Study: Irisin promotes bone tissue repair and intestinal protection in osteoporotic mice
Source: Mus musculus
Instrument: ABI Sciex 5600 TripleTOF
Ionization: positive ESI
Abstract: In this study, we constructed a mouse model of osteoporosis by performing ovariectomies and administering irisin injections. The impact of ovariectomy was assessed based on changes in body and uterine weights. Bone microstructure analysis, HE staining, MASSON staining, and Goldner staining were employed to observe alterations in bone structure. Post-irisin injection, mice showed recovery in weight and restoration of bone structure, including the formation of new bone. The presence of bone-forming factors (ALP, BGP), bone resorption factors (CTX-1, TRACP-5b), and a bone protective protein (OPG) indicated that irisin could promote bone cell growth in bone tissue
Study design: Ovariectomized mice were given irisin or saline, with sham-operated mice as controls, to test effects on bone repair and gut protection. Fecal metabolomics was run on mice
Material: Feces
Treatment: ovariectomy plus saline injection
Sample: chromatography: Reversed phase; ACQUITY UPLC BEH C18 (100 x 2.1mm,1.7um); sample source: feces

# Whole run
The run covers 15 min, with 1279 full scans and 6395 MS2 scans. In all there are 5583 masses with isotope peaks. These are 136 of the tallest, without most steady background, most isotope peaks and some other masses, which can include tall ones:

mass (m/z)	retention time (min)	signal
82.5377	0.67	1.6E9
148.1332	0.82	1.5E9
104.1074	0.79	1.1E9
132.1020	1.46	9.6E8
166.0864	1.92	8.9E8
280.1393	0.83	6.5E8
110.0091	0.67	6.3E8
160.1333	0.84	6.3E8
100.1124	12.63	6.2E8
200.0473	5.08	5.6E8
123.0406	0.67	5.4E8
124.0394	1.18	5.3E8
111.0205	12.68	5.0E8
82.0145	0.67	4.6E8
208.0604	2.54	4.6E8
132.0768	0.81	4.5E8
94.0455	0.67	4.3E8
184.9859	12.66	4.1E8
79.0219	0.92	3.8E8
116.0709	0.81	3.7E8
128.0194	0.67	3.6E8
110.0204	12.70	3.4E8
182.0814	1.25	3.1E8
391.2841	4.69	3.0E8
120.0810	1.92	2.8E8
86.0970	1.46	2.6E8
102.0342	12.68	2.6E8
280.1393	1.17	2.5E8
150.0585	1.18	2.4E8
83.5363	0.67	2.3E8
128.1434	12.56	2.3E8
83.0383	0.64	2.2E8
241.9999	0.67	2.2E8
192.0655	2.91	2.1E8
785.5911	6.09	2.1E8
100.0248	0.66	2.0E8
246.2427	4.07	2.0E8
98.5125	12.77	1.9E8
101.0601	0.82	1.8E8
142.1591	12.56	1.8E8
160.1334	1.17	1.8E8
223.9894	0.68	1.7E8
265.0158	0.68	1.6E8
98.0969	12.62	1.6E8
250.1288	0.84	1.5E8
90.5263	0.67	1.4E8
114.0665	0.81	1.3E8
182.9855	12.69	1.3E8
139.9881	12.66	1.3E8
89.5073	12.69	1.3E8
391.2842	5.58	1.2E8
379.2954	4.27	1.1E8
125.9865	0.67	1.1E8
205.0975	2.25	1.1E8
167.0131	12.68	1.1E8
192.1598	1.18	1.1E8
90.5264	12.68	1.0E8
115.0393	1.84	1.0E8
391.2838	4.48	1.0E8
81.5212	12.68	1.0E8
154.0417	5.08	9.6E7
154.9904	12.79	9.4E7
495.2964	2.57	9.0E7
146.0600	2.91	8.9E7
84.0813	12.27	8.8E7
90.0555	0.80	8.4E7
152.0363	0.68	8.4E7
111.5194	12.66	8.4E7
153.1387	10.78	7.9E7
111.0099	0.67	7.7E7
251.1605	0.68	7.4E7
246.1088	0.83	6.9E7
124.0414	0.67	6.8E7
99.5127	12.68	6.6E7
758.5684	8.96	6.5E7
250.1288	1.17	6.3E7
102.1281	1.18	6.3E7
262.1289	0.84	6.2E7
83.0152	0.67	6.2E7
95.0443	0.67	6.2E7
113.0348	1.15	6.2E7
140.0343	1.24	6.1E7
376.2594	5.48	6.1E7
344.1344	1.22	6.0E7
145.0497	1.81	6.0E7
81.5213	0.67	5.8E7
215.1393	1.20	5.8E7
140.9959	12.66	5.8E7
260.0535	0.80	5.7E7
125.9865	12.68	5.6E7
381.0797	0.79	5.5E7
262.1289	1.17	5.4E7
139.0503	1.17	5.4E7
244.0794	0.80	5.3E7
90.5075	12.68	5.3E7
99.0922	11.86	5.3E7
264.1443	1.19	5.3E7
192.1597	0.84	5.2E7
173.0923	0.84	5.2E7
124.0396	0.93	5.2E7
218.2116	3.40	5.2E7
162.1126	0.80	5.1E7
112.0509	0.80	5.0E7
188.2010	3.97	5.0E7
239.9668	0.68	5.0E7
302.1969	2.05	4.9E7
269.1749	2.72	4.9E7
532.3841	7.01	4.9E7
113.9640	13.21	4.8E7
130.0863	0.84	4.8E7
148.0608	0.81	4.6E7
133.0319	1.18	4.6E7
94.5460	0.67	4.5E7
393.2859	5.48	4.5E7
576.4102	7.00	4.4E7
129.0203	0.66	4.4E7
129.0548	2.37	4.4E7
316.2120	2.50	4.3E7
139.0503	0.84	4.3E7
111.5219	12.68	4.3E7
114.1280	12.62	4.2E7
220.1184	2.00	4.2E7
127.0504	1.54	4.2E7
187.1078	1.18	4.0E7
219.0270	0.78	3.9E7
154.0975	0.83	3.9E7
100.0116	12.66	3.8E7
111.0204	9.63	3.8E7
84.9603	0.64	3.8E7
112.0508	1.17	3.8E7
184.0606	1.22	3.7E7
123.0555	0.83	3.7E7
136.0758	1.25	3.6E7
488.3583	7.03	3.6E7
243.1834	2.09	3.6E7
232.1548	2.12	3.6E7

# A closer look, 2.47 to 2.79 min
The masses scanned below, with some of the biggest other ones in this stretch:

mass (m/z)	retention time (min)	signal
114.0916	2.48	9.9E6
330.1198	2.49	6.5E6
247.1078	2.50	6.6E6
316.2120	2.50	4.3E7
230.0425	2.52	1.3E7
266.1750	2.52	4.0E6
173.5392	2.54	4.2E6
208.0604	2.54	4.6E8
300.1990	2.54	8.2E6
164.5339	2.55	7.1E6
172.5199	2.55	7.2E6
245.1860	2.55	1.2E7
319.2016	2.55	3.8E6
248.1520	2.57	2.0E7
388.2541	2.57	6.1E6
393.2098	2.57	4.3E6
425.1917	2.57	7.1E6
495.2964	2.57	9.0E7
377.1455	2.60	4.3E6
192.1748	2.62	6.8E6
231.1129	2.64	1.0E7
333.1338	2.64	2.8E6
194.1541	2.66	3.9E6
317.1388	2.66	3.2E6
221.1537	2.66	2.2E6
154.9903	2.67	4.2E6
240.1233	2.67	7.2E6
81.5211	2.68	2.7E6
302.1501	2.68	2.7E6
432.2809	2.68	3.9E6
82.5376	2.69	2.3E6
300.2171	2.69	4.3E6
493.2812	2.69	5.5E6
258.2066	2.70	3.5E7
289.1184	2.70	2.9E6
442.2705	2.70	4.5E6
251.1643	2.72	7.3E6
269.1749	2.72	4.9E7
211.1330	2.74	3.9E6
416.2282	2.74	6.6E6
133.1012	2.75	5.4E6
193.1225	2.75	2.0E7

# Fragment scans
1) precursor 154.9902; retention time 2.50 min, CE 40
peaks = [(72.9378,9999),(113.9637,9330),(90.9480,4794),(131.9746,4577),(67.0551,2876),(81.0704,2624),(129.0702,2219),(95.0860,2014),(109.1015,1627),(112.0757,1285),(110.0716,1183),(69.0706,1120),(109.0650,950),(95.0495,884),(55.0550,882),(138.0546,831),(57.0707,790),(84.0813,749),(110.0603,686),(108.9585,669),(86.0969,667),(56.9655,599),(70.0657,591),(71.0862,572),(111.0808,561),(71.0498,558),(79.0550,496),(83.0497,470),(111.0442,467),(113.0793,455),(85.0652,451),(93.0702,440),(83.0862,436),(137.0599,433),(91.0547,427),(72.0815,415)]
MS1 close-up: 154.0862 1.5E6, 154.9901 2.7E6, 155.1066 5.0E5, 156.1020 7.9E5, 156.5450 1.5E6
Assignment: Reads as inorganic or metal-containing ion. (p = 0.80)

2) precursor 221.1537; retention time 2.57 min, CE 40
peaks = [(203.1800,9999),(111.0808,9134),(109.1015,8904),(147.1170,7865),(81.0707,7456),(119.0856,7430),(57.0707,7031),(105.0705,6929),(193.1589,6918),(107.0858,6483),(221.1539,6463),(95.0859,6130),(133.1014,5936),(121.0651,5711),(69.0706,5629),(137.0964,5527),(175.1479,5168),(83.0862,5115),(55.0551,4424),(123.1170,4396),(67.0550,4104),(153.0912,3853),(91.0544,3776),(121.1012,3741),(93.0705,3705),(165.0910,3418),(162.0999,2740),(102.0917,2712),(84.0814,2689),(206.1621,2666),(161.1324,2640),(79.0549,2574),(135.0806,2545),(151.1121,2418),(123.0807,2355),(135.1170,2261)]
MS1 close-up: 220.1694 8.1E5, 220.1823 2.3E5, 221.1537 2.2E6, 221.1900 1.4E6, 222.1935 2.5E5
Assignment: Possibly a dimer of the ion at 111.0808. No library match. No formula scored well. Mass differences fit CO to 193.1589, CH2O2 to 175.1479, C4H8 to 165.0910, C5H8 to 153.0912. Fragments with one fitting formula: 161.1324 C12H17+, 151.1121 C10H15O+, 147.1170 C11H15+, 137.0964 C9H13O+, 135.1170 C10H15+, 135.0806 C9H11O+, 133.1014 C10H13+, 123.1170 C9H15+, 123.0807 C8H11O+, 121.1012 C9H13+, 121.0651 C8H9O+, 119.0856 C9H11+, 111.0808 C7H11O+, 109.1015 C8H13+, 107.0858 C8H11+, 105.0705 C8H9+, 95.0859 C7H11+, 93.0705 C7H9+, 91.0544 C7H7+, 84.0814 C5H10N+, 83.0862 C6H11+, 81.0707 C6H9+, 79.0549 C6H7+, 69.0706 C5H9+, 67.0550 C5H7+, 57.0707 C4H9+. Possible markers: 91.0544 (benzyl or tropylium), 84.0814 (lysine or pipecolate immonium).

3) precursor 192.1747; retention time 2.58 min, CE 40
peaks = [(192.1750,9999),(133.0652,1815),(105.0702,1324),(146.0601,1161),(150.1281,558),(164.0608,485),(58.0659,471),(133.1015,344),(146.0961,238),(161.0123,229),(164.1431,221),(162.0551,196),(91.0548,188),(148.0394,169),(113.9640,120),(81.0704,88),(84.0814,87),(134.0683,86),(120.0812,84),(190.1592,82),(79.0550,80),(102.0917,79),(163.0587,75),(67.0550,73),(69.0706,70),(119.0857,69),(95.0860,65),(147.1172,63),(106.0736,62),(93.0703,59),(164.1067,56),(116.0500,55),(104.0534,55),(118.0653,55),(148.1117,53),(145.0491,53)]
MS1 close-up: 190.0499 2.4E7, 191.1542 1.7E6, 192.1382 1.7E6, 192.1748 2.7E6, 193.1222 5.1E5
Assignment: Ion formula probably C13H22N+. This spectrum alone may not be enough to confirm it.

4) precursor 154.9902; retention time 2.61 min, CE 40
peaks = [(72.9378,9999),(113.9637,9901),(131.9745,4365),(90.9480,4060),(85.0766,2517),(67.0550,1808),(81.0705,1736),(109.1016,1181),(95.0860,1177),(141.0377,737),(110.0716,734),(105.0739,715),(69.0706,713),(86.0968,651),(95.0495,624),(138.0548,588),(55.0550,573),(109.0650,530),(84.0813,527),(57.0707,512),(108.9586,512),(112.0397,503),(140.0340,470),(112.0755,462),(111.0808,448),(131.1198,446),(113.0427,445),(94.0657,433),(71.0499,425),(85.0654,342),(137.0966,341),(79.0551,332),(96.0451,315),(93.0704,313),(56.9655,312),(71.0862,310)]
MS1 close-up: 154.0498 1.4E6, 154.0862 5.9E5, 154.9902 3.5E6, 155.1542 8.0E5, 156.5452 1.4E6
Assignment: Reads as inorganic or metal-containing ion. (p = 0.80)

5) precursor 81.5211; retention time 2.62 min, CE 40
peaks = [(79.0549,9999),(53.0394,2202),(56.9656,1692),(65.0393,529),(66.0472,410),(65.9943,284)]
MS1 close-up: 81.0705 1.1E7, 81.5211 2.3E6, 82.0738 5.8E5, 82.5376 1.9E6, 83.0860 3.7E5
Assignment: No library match. No formula scored well. The spectrum may be mixed.

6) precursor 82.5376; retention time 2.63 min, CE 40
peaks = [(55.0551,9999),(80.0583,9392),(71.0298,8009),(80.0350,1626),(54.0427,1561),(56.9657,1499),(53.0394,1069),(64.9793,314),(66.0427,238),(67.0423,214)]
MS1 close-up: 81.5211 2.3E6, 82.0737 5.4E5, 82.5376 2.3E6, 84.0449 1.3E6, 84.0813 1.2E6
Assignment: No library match. No formula scored well.

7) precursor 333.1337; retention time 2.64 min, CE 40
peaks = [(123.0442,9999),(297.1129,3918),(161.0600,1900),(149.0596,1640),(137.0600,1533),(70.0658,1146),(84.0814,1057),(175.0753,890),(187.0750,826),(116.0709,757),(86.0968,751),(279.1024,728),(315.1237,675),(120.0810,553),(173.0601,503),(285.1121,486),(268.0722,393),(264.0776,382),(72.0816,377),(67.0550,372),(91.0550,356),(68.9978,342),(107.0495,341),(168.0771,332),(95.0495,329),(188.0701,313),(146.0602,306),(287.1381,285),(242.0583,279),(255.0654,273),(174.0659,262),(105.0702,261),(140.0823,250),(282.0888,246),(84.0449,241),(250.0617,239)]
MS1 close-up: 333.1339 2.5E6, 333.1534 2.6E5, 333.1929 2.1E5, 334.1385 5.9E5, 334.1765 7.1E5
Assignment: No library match. No formula scored well. Mass differences fit 2 H2O to 297.1129. Fragments with one fitting formula: 123.0442 C7H7O2+, 120.0810 C8H10N+, 116.0709 C5H10NO2+, 86.0968 C5H12N+, 84.0814 C5H10N+, 70.0658 C4H8N+.

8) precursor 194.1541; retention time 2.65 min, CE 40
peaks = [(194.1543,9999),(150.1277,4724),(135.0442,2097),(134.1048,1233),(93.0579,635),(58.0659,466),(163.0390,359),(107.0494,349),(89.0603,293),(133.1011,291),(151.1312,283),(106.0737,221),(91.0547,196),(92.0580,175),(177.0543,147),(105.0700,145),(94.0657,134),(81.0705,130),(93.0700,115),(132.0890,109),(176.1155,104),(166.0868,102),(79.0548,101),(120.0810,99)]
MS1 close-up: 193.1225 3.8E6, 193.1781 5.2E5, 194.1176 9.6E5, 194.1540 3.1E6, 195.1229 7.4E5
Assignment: Ion formula probably C12H20NO+. This spectrum alone may not be enough to confirm it. (p = 0.67).
Assigned peaks: m/z 58.0659 C3H8N+ (loss of C9H12O); m/z 91.0547 C7H7+ (loss of C5H13NO); m/z 93.0579 C6H7N+•; m/z 107.0494 C7H7O+ (loss of C5H13N); m/z 133.1011 C10H13+ (loss of C2H7NO); m/z 150.1277 C10H16N+ (loss of C2H4O); m/z 194.1543 C12H20NO+ precursor

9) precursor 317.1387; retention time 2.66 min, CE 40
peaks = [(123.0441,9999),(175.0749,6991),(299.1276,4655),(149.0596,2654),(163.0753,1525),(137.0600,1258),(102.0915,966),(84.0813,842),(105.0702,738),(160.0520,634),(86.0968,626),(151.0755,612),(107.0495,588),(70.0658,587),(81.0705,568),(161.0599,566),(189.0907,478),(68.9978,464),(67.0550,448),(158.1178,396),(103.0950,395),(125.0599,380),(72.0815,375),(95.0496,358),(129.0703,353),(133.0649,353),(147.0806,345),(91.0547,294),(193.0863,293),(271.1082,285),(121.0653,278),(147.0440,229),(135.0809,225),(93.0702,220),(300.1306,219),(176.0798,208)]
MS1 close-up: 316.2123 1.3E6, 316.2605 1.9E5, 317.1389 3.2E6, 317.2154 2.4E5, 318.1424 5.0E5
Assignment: Ion formula probably C18H21O5+. (p = 0.69).
Assigned peaks: m/z 67.0550 C5H7+; m/z 68.9978 C3HO2+; m/z 81.0705 C6H9+; m/z 105.0702 C8H9+; m/z 107.0495 C7H7O+; m/z 123.0441 C7H7O2+ (loss of C11H14O3); m/z 137.0600 C8H9O2+ (loss of C10H12O3); m/z 149.0596 C9H9O2+ (loss of C9H12O3); m/z 151.0755 C9H11O2+ (loss of C9H10O3); m/z 161.0599 C10H9O2+ (loss of C8H12O3); m/z 163.0753 C10H11O2+ (loss of C8H10O3); m/z 189.0907 C12H13O2+ (loss of C6H8O3); m/z 299.1276 C18H19O4+ (loss of H2O)
Structure candidates for C18H20O5 [M+H]+, most likely first: Oc1cc(O)cc(CC2COCC2Cc2cc(O)cc(O)c2)c1 (in silico) (8%); Oc1cc(O)cc(CC2CCC(Cc3cc(O)cc(O)c3)O2)c1 (in silico) (3%); other (89%)

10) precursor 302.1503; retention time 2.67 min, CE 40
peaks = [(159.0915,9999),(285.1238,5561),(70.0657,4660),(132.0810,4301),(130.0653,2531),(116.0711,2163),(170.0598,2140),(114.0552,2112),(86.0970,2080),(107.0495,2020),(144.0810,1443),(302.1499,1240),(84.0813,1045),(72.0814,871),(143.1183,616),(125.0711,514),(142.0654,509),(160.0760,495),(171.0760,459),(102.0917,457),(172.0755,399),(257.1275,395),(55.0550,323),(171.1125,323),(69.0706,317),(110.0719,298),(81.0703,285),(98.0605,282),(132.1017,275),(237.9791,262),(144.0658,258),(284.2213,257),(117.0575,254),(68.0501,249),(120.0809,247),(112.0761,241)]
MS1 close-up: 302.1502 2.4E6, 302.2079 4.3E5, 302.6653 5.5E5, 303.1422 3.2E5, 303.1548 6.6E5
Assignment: Likely trp-pro, NC(Cc1c[nH]c2ccccc12)C(=O)N1CCCC1C(=O)O or a close isomer (C16H19N3O3, [M+H]+). (p = 0.79). Class: Carboxylic acids and derivatives.
Assigned peaks: m/z 70.0657 C4H8N+; m/z 72.0814 C4H10N+; m/z 84.0813 C5H10N+; m/z 86.0970 C5H12N+; m/z 102.0917 C5H12NO+; m/z 107.0495 C7H7O+ (loss of C9H13N3O2); m/z 114.0552 C5H8NO2+ (loss of C11H12N2O); m/z 116.0711 C5H10NO2+ (loss of C11H10N2O); m/z 125.0711 C6H9N2O+ (loss of C10H11NO2); m/z 130.0653 C9H8N+ (loss of C7H12N2O3); m/z 132.0810 C9H10N+ (loss of C7H10N2O3); m/z 142.0654 C10H8N+ (loss of C6H12N2O3); m/z 143.1183 C7H15N2O+ (loss of C9H5NO2); m/z 144.0810 C10H10N+ (loss of C6H10N2O3); m/z 159.0915 C10H11N2+ (loss of C6H9NO3); m/z 160.0760 C10H10NO+ (loss of C6H10N2O2); m/z 170.0598 C11H8NO+ (loss of C5H12N2O2); m/z 285.1238 C16H17N2O3+ (loss of NH3); m/z 302.1499 C16H20N3O3+ precursor

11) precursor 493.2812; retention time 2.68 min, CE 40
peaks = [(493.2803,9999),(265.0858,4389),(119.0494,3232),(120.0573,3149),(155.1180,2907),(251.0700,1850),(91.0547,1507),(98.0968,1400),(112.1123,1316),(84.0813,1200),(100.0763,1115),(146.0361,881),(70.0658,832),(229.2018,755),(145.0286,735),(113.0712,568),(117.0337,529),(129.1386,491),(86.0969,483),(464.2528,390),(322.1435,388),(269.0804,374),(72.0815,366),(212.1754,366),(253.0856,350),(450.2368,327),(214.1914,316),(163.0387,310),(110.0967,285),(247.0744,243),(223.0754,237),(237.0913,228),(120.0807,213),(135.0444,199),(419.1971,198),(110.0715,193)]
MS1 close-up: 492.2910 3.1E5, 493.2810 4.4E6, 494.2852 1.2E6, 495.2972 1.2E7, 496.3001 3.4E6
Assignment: C28H37N4O4+; most likely C28H36N4O4 as [M+H]+. No structure assigned. (p = 0.77).
Assigned peaks: m/z 70.0658 C4H8N+; m/z 72.0815 C4H10N+; m/z 84.0813 C5H10N+; m/z 86.0969 C5H12N+; m/z 91.0547 C7H7+; m/z 98.0968 C6H12N+; m/z 100.0763 C5H10NO+; m/z 110.0715 C5H8N3+; m/z 110.0967 C7H12N+; m/z 112.1123 C7H14N+; m/z 113.0712 C5H9N2O+; m/z 117.0337 C8H5O+; m/z 119.0494 C8H7O+; m/z 120.0573 C8H8O+•; m/z 120.0807 C8H10N+; m/z 129.1386 C7H17N2+; m/z 135.0444 C8H7O2+; m/z 145.0286 C9H5O2+; m/z 146.0361 C7H4N3O+; m/z 155.1180 C8H15N2O+; m/z 163.0387 C9H7O3+; m/z 214.1914 C11H24N3O+; m/z 223.0754 C15H11O2+; m/z 237.0913 C16H13O2+; m/z 251.0700 C14H9N3O2+•; m/z 419.1971 C25H27N2O4+ (loss of C3H10N2); m/z 493.2803 C28H37N4O4+ precursor
Structure candidates for C28H36N4O4 [M+H]+, most likely first: O=C1C2c3cc(ccc3OC2c2ccc(O)cc2)C2CC(O)=NCCCN1CCCCNCCCN2 (24%); O=C1CC2NCCCNCCCCN(CCCN1)C(=O)C=Cc1ccc(O)c(c1)Oc1ccc2cc1 (20%); O=C1CC2NCCCNCCCCN(CCCN1)C(=O)C1c3c(cccc32)OC1c1ccc(O)cc1 (6%); O=C1CC2NCCCCNCCCN(CCCN1)C(=O)C1c3cc2ccc3OC1c1ccc(O)cc1 (3%); other (47%)

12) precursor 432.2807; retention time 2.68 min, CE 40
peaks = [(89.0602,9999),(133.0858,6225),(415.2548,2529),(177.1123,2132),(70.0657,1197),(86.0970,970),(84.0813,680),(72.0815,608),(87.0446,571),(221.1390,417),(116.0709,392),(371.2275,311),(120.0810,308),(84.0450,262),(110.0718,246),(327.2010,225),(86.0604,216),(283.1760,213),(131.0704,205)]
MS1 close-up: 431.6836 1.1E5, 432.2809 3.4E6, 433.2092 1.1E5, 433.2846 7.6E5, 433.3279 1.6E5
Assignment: [M+NH4]+ of C18H38O10, probably Nonaethylene glycol, OCCOCCOCCOCCOCCOCCOCCOCCOCCO. (p = 0.86).
Assigned peaks: m/z 87.0446 C4H7O2+; m/z 89.0602 C4H9O2+; m/z 133.0858 C6H13O3+; m/z 177.1123 C8H17O4+; m/z 221.1390 C10H21O5+; m/z 415.2548 C18H39O10+ (loss of NH3)
Structure candidates for C18H38O10 [M+NH4]+, most likely first: Nonaethylene glycol, OCCOCCOCCOCCOCCOCCOCCOCCOCCO (86%); other (14%)

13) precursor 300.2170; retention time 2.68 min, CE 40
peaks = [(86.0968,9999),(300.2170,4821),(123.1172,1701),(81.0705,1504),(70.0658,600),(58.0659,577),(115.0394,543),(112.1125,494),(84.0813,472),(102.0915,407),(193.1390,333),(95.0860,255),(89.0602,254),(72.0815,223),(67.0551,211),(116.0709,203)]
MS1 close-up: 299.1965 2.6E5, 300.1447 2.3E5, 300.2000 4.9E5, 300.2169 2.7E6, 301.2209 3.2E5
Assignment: C16H30NO4+; most likely C16H29NO4 as [M+H]+. No structure assigned. (p = 0.78).
Assigned peaks: m/z 58.0659 C3H8N+; m/z 70.0658 C4H8N+; m/z 81.0705 C6H9+; m/z 84.0813 C5H10N+; m/z 86.0968 C5H12N+; m/z 102.0915 C5H12NO+ (loss of C11H18O3); m/z 112.1125 C7H14N+ (loss of C9H16O4); m/z 115.0394 C5H7O3+ (loss of C11H23NO); m/z 123.1172 C9H15+ (loss of C7H15NO4); m/z 300.2170 C16H30NO4+ precursor
Structure candidates for C16H29NO4 [M+H]+, most likely first: CCN1C(C)(C)CC(OC(=O)CCC(=O)OC)CC1(C)C (31%); CCN1C(C)(C)CC(OC(=O)CCCC(=O)O)CC1(C)C (in silico) (10%); other (59%)

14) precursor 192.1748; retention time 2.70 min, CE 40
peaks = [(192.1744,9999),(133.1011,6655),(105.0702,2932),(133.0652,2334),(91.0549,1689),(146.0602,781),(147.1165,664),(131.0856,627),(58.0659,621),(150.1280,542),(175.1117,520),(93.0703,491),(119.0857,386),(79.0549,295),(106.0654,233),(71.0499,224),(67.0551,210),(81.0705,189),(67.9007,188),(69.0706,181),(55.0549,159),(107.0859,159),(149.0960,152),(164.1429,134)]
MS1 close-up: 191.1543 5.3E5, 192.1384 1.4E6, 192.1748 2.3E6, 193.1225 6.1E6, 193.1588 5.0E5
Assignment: Ion formula probably C13H22N+. This spectrum alone may not be enough to confirm it. (p = 0.84).
Assigned peaks: m/z 58.0659 C3H8N+ (loss of C10H14); m/z 79.0549 C6H7+ (loss of C7H15N); m/z 91.0549 C7H7+ (loss of C6H15N); m/z 93.0703 C7H9+ (loss of C6H13N); m/z 105.0702 C8H9+ (loss of C5H13N); m/z 119.0857 C9H11+ (loss of C4H11N); m/z 133.1011 C10H13+ (loss of C3H9N); m/z 147.1165 C11H15+ (loss of C2H7N); m/z 150.1280 C10H16N+ (loss of C3H6); m/z 192.1744 C13H22N+ precursor

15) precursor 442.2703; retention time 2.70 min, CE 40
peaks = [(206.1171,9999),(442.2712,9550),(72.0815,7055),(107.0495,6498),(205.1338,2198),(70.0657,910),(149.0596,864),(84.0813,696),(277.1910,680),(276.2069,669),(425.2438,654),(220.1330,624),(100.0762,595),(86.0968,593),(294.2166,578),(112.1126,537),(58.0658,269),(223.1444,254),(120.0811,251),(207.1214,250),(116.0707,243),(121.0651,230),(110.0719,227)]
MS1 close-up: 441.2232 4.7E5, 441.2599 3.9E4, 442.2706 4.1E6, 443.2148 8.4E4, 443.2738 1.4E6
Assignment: C25H36N3O4+; most likely C25H35N3O4 as [M+H]+. No structure assigned. (p = 0.98). Class: Phenols.
Assigned peaks: m/z 70.0657 C4H8N+; m/z 72.0815 C4H10N+; m/z 84.0813 C5H10N+; m/z 86.0968 C5H12N+; m/z 100.0762 C5H10NO+; m/z 107.0495 C7H7O+; m/z 112.1126 C7H14N+; m/z 149.0596 C9H9O2+; m/z 205.1338 C12H17N2O+; m/z 220.1330 C13H18NO2+; m/z 276.2069 C16H26N3O+ (loss of C9H10O3); m/z 277.1910 C16H25N2O2+ (loss of C9H11NO2); m/z 425.2438 C25H33N2O4+ (loss of NH3); m/z 442.2712 C25H36N3O4+ precursor
Structure candidates for C25H35N3O4 [M+H]+, most likely first: NCCCCN(CCCNC(=O)CCc1ccc(O)cc1)C(=O)CCc1ccc(O)cc1 (in silico) (17%); O=C(CCc1ccc(O)cc1)NCCCCNCCCNC(=O)CCc1ccc(O)cc1 (in silico) (3%); other (80%)

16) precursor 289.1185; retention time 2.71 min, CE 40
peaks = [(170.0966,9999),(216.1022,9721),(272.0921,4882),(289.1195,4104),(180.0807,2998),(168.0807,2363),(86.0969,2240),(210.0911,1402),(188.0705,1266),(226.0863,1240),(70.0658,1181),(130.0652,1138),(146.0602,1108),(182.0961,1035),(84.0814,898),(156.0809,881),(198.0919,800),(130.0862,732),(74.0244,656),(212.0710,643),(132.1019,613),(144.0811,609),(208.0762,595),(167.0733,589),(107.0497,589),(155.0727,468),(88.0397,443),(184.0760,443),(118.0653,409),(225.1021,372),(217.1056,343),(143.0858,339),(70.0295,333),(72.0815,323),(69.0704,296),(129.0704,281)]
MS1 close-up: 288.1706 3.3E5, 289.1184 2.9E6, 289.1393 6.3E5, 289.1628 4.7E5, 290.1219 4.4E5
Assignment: Tentatively O=C(O)CCC1NC(C(=O)O)Cc2c1[nH]c1ccccc21 (C15H16N2O4, [M+H]+). (p = 0.56). Class: Harmala alkaloids.
Assigned peaks: m/z 70.0658 C4H8N+; m/z 74.0244 C2H4NO2+; m/z 84.0814 C5H10N+; m/z 86.0969 C5H12N+; m/z 88.0397 C3H6NO2+; m/z 107.0497 C7H7O+ (loss of C8H10N2O3); m/z 118.0653 C8H8N+ (loss of C7H9NO4); m/z 130.0652 C9H8N+ (loss of C6H9NO4); m/z 130.0862 C6H12NO2+ (loss of C9H5NO2); m/z 144.0811 C10H10N+ (loss of C5H7NO4); m/z 146.0602 C9H8NO+ (loss of C6H9NO3); m/z 156.0809 C11H10N+ (loss of C4H7NO4); m/z 168.0807 C12H10N+ (loss of C3H7NO4); m/z 170.0966 C12H12N+ (loss of C3H5NO4); m/z 180.0807 C13H10N+ (loss of C2H7NO4); m/z 182.0961 C13H12N+ (loss of C2H5NO4); m/z 184.0760 C12H10NO+ (loss of C3H7NO3); m/z 188.0705 C11H10NO2+ (loss of C4H7NO2); m/z 198.0919 C13H12NO+ (loss of C2H5NO3); m/z 208.0762 C14H10NO+; m/z 210.0911 C14H12NO+ (loss of CH5NO3); m/z 212.0710 C13H10NO2+ (loss of C2H7NO2); m/z 216.1022 C13H14NO2+ (loss of C2H3NO2); m/z 226.0863 C14H12NO2+ (loss of CH5NO2); m/z 272.0921 C15H14NO4+ (loss of NH3); m/z 289.1195 C15H17N2O4+ precursor
Structure candidates for C15H16N2O4 [M+H]+, most likely first: O=C(O)CCC1NC(C(=O)O)Cc2c1[nH]c1ccccc21 (56%); O=C(O)CCC1(C(=O)O)NCCc2c1[nH]c1ccccc21 (4%); other (40%)

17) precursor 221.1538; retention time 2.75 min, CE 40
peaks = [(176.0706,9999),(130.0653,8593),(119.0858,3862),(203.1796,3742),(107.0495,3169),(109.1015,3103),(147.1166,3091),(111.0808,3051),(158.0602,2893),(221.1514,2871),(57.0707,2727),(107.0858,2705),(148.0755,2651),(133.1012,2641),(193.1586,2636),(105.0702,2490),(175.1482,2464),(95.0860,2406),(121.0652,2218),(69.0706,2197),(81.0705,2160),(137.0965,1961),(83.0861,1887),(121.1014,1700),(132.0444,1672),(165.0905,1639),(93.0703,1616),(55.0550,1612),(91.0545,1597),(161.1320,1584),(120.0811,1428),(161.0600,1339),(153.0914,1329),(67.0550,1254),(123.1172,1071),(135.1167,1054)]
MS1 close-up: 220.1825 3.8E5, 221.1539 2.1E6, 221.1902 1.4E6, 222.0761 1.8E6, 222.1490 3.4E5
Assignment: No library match. No formula scored well. Fragments with one fitting formula: 137.0965 C9H13O+, 135.1167 C10H15+, 133.1012 C10H13+, 123.1172 C9H15+, 121.1014 C9H13+, 121.0652 C8H9O+, 119.0858 C9H11+, 111.0808 C7H11O+, 109.1015 C8H13+, 107.0858 C8H11+, 107.0495 C7H7O+, 105.0702 C8H9+, 95.0860 C7H11+, 93.0703 C7H9+, 91.0545 C7H7+, 83.0861 C6H11+, 81.0705 C6H9+, 69.0706 C5H9+, 67.0550 C5H7+, 57.0707 C4H9+, 55.0550 C4H7+. Possible markers: 91.0545 (benzyl or tropylium). The spectrum may be mixed.

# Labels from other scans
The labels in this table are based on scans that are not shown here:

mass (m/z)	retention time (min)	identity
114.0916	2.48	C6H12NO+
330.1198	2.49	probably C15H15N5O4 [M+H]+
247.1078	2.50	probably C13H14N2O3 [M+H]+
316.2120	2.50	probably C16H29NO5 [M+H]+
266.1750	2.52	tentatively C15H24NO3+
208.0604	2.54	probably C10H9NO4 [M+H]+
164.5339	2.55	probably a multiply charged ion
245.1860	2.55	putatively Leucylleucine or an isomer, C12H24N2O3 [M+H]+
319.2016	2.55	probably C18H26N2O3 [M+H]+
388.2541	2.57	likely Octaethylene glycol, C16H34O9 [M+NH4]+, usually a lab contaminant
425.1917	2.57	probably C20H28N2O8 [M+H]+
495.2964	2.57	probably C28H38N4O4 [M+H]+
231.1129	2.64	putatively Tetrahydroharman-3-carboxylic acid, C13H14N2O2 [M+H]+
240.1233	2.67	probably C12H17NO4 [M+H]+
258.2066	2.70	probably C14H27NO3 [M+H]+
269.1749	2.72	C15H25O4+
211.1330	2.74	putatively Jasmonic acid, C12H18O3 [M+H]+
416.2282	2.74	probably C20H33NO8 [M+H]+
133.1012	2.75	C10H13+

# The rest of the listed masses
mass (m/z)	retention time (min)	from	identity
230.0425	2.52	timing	probably [M+Na]+ of the molecule that gives 208.0604 (C10H9NO4)
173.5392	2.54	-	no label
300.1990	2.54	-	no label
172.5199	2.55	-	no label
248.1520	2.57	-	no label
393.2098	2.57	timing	probably [M+Na]+ of the molecule that gives 388.2541 (likely Octaethylene glycol), usually a lab contaminant
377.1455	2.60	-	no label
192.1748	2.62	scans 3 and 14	tentatively C13H22N+
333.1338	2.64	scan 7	no label
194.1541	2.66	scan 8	tentatively C12H20NO+
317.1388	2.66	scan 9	tentatively C18H21O5+
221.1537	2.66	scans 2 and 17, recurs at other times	no label (perhaps background, or a peak's tail)
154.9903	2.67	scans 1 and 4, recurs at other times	probably an inorganic or metal-containing ion (perhaps background, or a peak's tail)
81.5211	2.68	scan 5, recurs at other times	no label (perhaps background, or a peak's tail)
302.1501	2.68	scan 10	likely trp-pro or an isomer, C16H19N3O3 [M+H]+
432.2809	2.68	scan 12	likely Nonaethylene glycol, C18H38O10 [M+NH4]+, usually a lab contaminant
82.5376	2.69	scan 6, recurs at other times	no label (perhaps background, or a peak's tail)
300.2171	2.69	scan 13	probably C16H29NO4 [M+H]+
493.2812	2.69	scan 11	probably C28H36N4O4 [M+H]+
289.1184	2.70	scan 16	tentatively O=C(O)CCC1NC(C(=O)O)Cc2c1[nH]c1ccccc21, C15H16N2O4 [M+H]+
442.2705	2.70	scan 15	probably C25H35N3O4 [M+H]+
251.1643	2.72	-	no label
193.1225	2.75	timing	probably [M+H-H2O]+ of the molecule that gives 211.1330 (putatively Jasmonic acid)

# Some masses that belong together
- At 2.54 min, 2 masses probably come from one molecule, C10H9NO4: 208.0604 [M+H]+ and 230.0425 [M+Na]+.
- At 2.57 min, 2 masses probably come from one molecule, likely Octaethylene glycol (C16H34O9), usually a lab contaminant: 388.2541 [M+NH4]+ and 393.2098 [M+Na]+.
- At 2.74 min, 2 masses probably come from one molecule, putatively Jasmonic acid (C12H18O3): 211.1330 [M+H]+ and 193.1225 [M+H-H2O]+.